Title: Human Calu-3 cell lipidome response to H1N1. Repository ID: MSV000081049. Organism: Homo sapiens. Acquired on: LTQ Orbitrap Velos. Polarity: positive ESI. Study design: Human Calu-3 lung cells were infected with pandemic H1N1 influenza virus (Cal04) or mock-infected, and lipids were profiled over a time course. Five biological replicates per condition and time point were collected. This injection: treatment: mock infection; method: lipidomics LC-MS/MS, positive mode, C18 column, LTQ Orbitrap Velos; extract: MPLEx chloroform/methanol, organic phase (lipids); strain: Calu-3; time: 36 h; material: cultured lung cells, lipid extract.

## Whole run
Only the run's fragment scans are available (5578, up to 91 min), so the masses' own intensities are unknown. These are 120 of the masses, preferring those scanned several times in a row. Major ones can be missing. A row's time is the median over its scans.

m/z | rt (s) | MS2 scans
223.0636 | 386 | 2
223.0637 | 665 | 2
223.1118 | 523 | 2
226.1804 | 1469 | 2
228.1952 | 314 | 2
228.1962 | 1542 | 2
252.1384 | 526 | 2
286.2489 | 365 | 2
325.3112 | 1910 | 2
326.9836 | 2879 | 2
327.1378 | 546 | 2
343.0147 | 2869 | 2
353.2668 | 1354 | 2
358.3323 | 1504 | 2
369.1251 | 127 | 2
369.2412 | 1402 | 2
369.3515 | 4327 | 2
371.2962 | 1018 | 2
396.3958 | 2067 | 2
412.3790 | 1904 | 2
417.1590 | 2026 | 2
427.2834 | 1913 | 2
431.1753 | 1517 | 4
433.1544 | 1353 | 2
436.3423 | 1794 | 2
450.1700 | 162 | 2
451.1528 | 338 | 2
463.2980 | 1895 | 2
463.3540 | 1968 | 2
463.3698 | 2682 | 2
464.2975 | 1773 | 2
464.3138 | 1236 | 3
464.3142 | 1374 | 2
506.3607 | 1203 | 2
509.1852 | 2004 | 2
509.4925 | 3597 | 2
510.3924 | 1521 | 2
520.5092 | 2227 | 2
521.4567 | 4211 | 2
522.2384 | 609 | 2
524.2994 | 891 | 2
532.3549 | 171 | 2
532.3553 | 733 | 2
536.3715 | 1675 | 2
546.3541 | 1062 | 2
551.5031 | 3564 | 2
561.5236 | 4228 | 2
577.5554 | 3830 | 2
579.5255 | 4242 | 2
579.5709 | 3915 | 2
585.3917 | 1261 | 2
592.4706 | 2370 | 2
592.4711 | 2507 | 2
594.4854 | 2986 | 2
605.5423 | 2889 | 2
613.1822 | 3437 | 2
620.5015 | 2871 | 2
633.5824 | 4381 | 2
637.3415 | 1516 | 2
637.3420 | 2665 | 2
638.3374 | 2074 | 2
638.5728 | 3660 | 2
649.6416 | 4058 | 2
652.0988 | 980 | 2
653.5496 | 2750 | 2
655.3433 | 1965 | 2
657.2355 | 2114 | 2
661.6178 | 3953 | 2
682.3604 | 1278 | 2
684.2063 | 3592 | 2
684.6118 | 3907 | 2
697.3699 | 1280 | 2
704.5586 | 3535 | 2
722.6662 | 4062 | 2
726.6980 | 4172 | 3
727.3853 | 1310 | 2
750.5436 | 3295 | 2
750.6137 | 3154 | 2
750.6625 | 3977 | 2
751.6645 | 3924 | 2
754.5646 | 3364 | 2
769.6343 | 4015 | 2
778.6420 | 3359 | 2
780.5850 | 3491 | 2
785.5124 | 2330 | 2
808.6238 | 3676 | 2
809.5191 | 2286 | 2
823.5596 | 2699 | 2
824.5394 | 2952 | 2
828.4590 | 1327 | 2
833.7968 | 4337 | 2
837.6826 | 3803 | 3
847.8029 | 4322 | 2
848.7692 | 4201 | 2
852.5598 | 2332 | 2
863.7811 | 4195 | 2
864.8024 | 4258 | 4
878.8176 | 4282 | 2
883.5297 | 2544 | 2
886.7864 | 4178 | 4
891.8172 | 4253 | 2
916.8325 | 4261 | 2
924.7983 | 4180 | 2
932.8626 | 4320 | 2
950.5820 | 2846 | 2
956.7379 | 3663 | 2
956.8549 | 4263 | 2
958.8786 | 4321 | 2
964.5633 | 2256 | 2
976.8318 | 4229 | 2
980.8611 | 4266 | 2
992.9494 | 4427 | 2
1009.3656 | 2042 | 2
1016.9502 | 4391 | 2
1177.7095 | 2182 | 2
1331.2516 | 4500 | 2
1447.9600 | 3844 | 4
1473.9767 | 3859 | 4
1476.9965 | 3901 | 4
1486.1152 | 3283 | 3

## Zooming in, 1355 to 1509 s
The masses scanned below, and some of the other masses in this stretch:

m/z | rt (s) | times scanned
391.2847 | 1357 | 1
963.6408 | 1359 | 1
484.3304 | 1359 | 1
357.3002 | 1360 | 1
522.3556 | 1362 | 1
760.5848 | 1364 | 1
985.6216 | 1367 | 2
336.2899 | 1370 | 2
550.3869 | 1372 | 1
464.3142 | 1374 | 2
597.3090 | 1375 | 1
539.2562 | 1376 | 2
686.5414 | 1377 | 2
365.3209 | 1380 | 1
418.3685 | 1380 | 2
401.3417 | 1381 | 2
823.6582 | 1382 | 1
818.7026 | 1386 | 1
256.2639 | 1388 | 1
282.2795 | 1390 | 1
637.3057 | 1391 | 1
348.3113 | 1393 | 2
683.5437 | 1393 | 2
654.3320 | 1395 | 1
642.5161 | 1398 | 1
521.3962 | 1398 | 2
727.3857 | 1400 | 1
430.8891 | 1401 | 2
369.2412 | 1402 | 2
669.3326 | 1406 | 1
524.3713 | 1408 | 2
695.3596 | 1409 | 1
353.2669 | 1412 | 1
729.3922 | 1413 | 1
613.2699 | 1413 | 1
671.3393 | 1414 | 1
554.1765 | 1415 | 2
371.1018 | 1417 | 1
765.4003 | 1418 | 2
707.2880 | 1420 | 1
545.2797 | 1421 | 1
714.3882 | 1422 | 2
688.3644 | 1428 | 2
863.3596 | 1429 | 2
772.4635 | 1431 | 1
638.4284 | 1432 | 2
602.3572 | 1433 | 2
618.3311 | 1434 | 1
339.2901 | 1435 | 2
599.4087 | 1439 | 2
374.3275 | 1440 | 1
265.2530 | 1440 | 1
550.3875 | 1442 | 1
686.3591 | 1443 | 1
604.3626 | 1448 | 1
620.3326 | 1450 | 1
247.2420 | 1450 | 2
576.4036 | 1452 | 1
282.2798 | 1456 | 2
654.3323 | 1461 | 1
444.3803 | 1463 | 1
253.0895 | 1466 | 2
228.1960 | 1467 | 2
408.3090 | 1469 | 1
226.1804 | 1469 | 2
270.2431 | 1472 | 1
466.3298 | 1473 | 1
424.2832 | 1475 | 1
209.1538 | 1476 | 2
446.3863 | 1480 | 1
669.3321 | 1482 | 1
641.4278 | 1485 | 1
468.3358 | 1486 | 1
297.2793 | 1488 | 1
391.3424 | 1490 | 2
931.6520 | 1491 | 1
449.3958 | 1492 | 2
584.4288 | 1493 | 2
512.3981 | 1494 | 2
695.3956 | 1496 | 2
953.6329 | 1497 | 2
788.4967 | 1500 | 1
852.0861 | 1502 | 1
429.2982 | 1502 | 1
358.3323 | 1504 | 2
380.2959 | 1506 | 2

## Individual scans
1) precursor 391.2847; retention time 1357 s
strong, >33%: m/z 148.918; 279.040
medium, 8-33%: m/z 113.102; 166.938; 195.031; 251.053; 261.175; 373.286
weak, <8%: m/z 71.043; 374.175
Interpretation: Tentative composition C24H39O4+. A better scan would help confirm this. Some main peaks are unassigned, so the spectrum may be mixed.

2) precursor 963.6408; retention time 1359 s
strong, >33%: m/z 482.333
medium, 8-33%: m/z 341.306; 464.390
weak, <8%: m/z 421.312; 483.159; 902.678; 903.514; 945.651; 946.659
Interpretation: The ion is C46H97N2O14P2+. A better scan would help confirm this.
Annotated peaks: 341.306 C21H41O3+ | 464.390 C32H50NO+

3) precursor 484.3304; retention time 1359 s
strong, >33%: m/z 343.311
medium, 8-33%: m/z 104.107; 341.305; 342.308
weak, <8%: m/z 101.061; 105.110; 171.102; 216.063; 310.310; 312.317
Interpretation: Losses from the precursor: C2H8NO4P to 343.311. By mass alone: 104.107 C5H14NO+.

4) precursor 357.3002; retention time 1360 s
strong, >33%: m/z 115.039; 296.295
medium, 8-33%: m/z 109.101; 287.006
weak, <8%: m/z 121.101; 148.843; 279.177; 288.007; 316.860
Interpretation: C21H41O4+; most likely C21H40O4 as [M+H]+. No structure assigned. A better scan would help confirm this.
Annotated peaks: 109.101 C8H13+ | 115.039 C5H7O3+ | 121.101 C9H13+
Chance of each structure for C21H40O4 [M+H]+: 5-hexadecoxy-5-oxopentanoic acid, CCCCCCCCCCCCCCCCOC(=O)CCCC(=O)O, p=7% | something else, p=93%

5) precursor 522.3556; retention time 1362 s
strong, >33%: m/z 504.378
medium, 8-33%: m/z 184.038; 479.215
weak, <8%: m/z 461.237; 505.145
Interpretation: The ion is C26H53NO7P+. A better scan would help confirm this. Some main peaks are unassigned, so the spectrum may be mixed.

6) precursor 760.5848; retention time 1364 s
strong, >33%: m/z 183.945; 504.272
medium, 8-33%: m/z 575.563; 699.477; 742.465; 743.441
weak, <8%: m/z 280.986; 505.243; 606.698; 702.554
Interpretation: Tentative composition C42H83NO8P+. Some main peaks are unassigned, so the spectrum may be mixed.

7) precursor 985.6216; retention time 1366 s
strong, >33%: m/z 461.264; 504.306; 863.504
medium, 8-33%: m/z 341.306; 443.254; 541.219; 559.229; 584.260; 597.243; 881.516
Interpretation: Probably LPE 18:0, C23H48NO7P, as [2M+Na]+. Another ion of the same compound would help confirm this.
Annotated peaks: 504.306 C23H48NNaO7P+ | 584.260 C21H48NO13P2+

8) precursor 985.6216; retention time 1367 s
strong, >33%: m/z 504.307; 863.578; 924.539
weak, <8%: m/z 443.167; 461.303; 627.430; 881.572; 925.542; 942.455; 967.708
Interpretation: Tentative composition C46H96N2NaO14P2+. Another ion of the same compound would help confirm this.

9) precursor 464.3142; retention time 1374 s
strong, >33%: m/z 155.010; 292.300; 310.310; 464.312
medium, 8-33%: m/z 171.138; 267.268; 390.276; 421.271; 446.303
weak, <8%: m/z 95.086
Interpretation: Level 3: C23H46NO6P | [M+H]+ | LPE O-18:2 or isomer. Double-bond position and branching are not determined. (ether lysophosphatidylethanolamine).
Annotated peaks: 95.086 C7H11+ | 155.010 C3H8O5P+ | 292.300 C20H38N+ | 310.310 C20H40NO+ | 390.276 C20H41NO4P+ | 446.303 C23H45NO5P+ | 464.312 C23H47NO6P+ precursor

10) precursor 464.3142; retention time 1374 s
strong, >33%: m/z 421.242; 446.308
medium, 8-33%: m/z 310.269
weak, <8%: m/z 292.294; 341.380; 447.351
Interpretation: The ion is C23H47NO6P+. A better scan would help confirm this.

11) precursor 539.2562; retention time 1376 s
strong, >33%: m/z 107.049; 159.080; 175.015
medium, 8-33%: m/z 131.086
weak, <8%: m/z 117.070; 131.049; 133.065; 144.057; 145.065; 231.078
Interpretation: By mass alone: 131.086 C10H11+, 117.070 C9H9+, 107.049 C7H7O+. Candidate ion formulas, none certain: C31H40O6P+ 0.43.

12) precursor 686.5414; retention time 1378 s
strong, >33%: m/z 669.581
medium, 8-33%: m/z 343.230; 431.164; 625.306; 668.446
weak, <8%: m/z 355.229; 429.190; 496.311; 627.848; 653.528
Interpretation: The ion is C35H76NO11+. A better scan would help confirm this. Some main peaks are unassigned, so the spectrum may be mixed.

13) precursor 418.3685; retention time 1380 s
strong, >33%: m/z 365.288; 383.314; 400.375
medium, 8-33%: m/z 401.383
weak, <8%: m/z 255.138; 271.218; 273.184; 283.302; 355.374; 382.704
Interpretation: Tentative composition C27H48NO2+. Some main peaks are unassigned, so the spectrum may be mixed.

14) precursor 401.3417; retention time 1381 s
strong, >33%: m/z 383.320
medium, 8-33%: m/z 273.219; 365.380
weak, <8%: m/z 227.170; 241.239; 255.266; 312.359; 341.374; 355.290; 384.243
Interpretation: The ion is C27H45O2+. A better scan would help confirm this. Some main peaks are unassigned, so the spectrum may be mixed.

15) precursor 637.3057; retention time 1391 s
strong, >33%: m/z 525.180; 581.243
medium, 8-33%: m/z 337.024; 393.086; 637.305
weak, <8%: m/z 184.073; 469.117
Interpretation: Tentative composition C33H51O8P2+. Another ion of the same compound would help confirm this.
Annotated peaks: 337.024 C11H15O8P2+ | 393.086 C15H23O8P2+ | 469.117 C21H27O8P2+ | 525.180 C25H35O8P2+ | 581.243 C29H43O8P2+ | 637.305 C33H51O8P2+ precursor

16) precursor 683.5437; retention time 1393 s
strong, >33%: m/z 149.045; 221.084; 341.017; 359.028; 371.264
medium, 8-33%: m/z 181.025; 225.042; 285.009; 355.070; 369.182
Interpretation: Reads as siloxane background ion.

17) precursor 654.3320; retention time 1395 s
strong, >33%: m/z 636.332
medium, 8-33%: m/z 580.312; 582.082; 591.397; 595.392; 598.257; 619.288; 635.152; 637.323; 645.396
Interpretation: Tentative composition C33H54NO8P2+. A better scan would help confirm this.

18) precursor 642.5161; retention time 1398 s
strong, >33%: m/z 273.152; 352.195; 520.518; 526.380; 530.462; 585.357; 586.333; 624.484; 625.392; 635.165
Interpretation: The ion is C33H72NO10+. A better scan would help confirm this.

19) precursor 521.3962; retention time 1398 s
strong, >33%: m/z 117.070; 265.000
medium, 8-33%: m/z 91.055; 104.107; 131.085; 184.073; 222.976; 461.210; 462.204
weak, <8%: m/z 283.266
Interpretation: Tentative composition C30H53N2O5+. The call may need more than this one scan.
Annotated peaks: 91.055 C7H7+ | 104.107 C5H14NO+ | 117.070 C9H9+ | 131.085 C10H11+

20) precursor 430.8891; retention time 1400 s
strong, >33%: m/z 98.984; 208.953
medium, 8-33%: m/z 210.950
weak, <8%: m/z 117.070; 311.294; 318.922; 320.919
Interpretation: Reads as inorganic or metal-containing ion.

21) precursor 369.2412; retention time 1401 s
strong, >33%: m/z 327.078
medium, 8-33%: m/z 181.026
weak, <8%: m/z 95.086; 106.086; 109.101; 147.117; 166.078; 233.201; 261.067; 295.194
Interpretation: By mass alone: 106.086 C4H12NO2+, 95.086 C7H11+.

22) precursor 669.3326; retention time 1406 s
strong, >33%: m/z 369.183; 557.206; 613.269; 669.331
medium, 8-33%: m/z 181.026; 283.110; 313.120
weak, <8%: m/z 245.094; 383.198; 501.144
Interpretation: Losses from the precursor: C4H8 to 613.269. Candidate ion formulas, none certain: C41H46N2NaO5+ 0.11.

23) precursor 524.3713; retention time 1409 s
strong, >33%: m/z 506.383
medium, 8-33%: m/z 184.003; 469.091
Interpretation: The ion is C26H55NO7P+.

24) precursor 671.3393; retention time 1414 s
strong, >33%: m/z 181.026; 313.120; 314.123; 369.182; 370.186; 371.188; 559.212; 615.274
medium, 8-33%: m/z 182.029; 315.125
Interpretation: Losses from the precursor: C4H8 to 615.274.

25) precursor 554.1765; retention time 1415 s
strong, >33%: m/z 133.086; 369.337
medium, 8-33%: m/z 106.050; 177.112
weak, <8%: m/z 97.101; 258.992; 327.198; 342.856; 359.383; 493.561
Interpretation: By mass alone: 133.086 C6H13O3+, 106.050 C3H8NO3+.

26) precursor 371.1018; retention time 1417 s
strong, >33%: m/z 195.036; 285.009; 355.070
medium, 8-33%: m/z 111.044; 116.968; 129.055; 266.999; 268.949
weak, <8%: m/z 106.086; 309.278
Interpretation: Reads as siloxane background ion.

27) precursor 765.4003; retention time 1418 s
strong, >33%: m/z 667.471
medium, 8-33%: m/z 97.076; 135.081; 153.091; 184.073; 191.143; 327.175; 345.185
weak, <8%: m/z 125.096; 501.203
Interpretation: By mass alone: 135.081 C9H11O+, 97.076 C5H9N2+.

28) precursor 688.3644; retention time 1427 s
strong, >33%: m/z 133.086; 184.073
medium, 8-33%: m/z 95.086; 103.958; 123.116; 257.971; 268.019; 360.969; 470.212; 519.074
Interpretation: By mass alone: 133.086 C6H13O3+, 95.086 C7H11+.

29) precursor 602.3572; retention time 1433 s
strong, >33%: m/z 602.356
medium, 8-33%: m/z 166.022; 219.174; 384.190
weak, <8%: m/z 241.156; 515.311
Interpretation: Likely Cn1c(=O)n(Cc2cc(C(C)(C)C)c(O)c(C(C)(C)C)c2)c(=O)n(Cc2cc(C(C)(C)C)c(O)c(C(C)(C)C)c2)c1=O (C34H49N3O5, [M+Na]+). Class: Benzene and substituted derivatives.
Annotated peaks: 166.022 C4H5N3NaO3+ | 219.174 C15H23O+ (piece *Cc1cc(C(C)(C)C)c(O)c(C(C)(C)C)c1) | 241.156 C15H22NaO+ | 384.190 C19H27N3NaO4+ | 602.356 C34H49N3NaO5+ precursor
Chance of each structure for C34H49N3O5 [M+Na]+: Cn1c(=O)n(Cc2cc(C(C)(C)C)c(O)c(C(C)(C)C)c2)c(=O)n(Cc2cc(C(C)(C)C)c(O)c(C(C)(C)C)c2)c1=O, p=77% | something else, p=23%

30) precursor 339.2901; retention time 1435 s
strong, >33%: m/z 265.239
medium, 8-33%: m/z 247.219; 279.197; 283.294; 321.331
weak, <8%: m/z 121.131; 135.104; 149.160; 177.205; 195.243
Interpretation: The ion is C21H39O3+. A better scan would help confirm this. Some main peaks are unassigned, so the spectrum may be mixed.

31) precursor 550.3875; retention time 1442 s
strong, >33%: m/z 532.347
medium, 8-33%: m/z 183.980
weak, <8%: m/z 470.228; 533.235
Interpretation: Tentative composition C28H57NO7P+.

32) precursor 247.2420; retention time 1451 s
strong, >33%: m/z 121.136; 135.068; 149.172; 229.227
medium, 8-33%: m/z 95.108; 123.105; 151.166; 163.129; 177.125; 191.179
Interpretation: The ion is C18H31+. A better scan would help confirm this. Some main peaks are unassigned, so the spectrum may be mixed.

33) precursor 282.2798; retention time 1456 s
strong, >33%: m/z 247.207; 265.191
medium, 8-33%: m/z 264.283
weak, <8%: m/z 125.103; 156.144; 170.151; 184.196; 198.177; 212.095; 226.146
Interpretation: Tentative composition C18H36NO+. Some main peaks are unassigned, so the spectrum may be mixed.

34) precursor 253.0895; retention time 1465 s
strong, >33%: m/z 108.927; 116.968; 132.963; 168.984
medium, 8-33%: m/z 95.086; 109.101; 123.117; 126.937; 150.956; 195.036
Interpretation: By mass alone: 123.117 C9H15+, 109.101 C8H13+, 95.086 C7H11+.

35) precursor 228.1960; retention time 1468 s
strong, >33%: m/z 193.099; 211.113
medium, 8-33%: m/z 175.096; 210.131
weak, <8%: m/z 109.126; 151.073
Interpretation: Tentative composition C13H26NO2+. A better scan would help confirm this. Some main peaks are unassigned, so the spectrum may be mixed.

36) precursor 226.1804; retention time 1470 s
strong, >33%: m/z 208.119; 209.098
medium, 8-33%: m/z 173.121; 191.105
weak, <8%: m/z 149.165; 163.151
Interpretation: Tentative composition C13H24NO2+. A better scan would help confirm this. Some main peaks are unassigned, so the spectrum may be mixed.

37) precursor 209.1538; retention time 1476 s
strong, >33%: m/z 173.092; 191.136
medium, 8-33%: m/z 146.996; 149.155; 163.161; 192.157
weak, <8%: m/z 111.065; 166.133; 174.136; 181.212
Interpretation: The ion is C13H21O2+. A better scan would help confirm this. Some main peaks are unassigned, so the spectrum may be mixed.

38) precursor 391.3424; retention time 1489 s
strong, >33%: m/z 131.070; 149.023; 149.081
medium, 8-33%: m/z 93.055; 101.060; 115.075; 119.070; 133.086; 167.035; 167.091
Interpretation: C22H47O5+; most likely C22H46O5 as [M+H]+. No structure assigned.
Annotated peaks: 93.055 C3H9O3+ | 101.060 C5H9O2+ | 115.075 C6H11O2+ | 119.070 C5H11O3+ | 131.070 C6H11O3+ | 149.081 C6H13O4+ | 167.091 C6H15O5+
Chance of each structure for C22H46O5 [M+H]+: CC(C)CCCC(C)CCCC(C)CCCOCC(O)COCC(O)CO, p=28% | 3-(3-hexadecoxy-2-hydroxypropoxy)propane-1,2-diol, CCCCCCCCCCCCCCCCOCC(O)COCC(O)CO, p=13% | CCCCC(CC)COCC(O)COCC(O)COCC(CC)CCCC, p=7% | something else, p=52%

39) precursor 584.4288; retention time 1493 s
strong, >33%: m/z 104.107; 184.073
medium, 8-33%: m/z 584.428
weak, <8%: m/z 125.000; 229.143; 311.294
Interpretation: By mass alone: 104.107 C5H14NO+. Candidate ion formulas, none certain: C29H63NO8P+ 0.44.

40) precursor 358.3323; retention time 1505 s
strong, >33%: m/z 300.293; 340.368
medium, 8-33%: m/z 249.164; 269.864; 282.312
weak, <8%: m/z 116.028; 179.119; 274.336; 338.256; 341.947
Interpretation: The ion is C21H44NO3+. A better scan would help confirm this. Some main peaks are unassigned, so the spectrum may be mixed.

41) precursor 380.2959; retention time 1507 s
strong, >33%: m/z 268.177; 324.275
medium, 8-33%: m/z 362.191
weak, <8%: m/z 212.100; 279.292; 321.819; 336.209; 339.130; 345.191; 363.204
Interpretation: The ion is C26H38NO+. A better scan would help confirm this.

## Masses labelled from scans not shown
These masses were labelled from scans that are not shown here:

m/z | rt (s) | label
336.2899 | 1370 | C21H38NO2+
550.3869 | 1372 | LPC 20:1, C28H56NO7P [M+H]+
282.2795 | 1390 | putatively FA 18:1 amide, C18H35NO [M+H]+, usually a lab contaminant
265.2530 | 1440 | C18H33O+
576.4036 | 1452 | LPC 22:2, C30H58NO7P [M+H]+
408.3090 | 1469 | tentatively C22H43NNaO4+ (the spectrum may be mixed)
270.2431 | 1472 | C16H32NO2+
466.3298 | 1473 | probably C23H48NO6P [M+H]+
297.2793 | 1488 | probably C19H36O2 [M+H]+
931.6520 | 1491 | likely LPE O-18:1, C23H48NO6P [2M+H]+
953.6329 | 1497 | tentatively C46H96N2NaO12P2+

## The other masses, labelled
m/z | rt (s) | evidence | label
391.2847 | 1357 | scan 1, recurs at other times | tentatively C24H39O4+ (the spectrum may be mixed) (perhaps background, or a peak's tail)
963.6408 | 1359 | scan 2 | probably C46H97N2O14P2+
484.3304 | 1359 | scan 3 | unassigned
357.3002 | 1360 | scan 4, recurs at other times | probably C21H40O4 [M+H]+ (perhaps background, or a peak's tail)
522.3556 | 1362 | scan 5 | probably C26H53NO7P+ (the spectrum may be mixed)
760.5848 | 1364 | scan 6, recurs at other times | tentatively C42H83NO8P+ (the spectrum may be mixed) (perhaps background, or a peak's tail)
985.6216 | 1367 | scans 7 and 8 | likely LPE 18:0, C23H48NO7P [2M+Na]+
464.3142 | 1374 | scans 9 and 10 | tentatively LPE O-18:2 or an isomer, C23H46NO6P [M+H]+
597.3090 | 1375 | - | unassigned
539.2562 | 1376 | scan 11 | unassigned
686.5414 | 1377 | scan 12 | probably C35H76NO11+ (the spectrum may be mixed)
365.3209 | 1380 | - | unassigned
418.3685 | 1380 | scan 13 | tentatively C27H48NO2+ (the spectrum may be mixed)
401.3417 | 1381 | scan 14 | probably C27H45O2+ (the spectrum may be mixed)
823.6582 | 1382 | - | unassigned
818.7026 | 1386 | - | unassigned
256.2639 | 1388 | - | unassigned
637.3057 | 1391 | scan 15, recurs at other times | tentatively C33H51O8P2+ (perhaps background, or a peak's tail)
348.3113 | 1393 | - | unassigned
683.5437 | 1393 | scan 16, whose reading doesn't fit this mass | unassigned
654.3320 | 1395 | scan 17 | tentatively C33H54NO8P2+
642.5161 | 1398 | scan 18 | probably C33H72NO10+
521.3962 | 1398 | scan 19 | tentatively C30H53N2O5+
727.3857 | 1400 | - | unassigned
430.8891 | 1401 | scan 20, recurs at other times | probably an inorganic or metal-containing ion (perhaps background, or a peak's tail)
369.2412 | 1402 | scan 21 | unassigned
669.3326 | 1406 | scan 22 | unassigned
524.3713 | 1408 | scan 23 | probably C26H55NO7P+
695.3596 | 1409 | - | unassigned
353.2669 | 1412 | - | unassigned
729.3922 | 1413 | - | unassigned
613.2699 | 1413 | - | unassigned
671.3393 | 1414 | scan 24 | unassigned
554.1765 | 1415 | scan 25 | unassigned
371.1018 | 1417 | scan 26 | probably a siloxane background ion
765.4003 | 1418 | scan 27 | unassigned
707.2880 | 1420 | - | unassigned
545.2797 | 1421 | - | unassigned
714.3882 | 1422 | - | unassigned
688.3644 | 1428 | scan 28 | unassigned
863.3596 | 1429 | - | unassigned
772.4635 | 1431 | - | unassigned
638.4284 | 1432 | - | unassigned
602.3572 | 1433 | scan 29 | likely Cn1c(=O)n(Cc2cc(C(C)(C)C)c(O)c(C(C)(C)C)c2)c(=O)n(Cc2cc(C(C)(C)C)c(O)c(C(C)(C)C)c2)c1=O, C34H49N3O5 [M+Na]+, usually a lab contaminant
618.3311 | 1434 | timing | probably [M+K]+ of the molecule that gives 602.3572 (C34H49N3O5), usually a lab contaminant
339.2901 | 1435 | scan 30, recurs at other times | probably C21H39O3+ (the spectrum may be mixed) (perhaps background, or a peak's tail)
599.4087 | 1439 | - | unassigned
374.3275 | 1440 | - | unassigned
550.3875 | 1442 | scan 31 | tentatively C28H57NO7P+
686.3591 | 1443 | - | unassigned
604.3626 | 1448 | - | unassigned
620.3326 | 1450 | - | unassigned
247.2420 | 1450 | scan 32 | probably C18H31+ (the spectrum may be mixed)
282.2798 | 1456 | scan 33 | tentatively C18H36NO+ (the spectrum may be mixed)
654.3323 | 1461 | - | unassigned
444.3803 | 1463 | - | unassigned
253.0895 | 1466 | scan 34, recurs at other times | unassigned (perhaps background, or a peak's tail)
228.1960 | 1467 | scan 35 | tentatively C13H26NO2+ (the spectrum may be mixed)
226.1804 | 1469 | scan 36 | tentatively C13H24NO2+ (the spectrum may be mixed)
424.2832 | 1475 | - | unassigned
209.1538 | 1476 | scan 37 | probably C13H21O2+ (the spectrum may be mixed)
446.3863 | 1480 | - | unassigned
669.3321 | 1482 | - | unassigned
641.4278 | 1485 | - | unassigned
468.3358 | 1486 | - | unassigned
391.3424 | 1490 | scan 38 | probably C22H46O5 [M+H]+
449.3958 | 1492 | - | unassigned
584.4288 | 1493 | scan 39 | unassigned
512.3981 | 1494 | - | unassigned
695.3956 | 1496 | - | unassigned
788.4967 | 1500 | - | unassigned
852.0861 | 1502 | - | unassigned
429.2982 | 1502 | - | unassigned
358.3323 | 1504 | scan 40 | probably C21H44NO3+ (the spectrum may be mixed)
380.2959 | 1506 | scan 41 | probably C26H38NO+

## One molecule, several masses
- At 1433 s, 2 masses probably come from one molecule, likely Cn1c(=O)n(Cc2cc(C(C)(C)C)c(O)c(C(C)(C)C)c2)c(=O)n(Cc2cc(C(C)(C)C)c(O)c(C(C)(C)C)c2)c1=O (C34H49N3O5), usually a lab contaminant: 602.3572 [M+Na]+ and 618.3311 [M+K]+.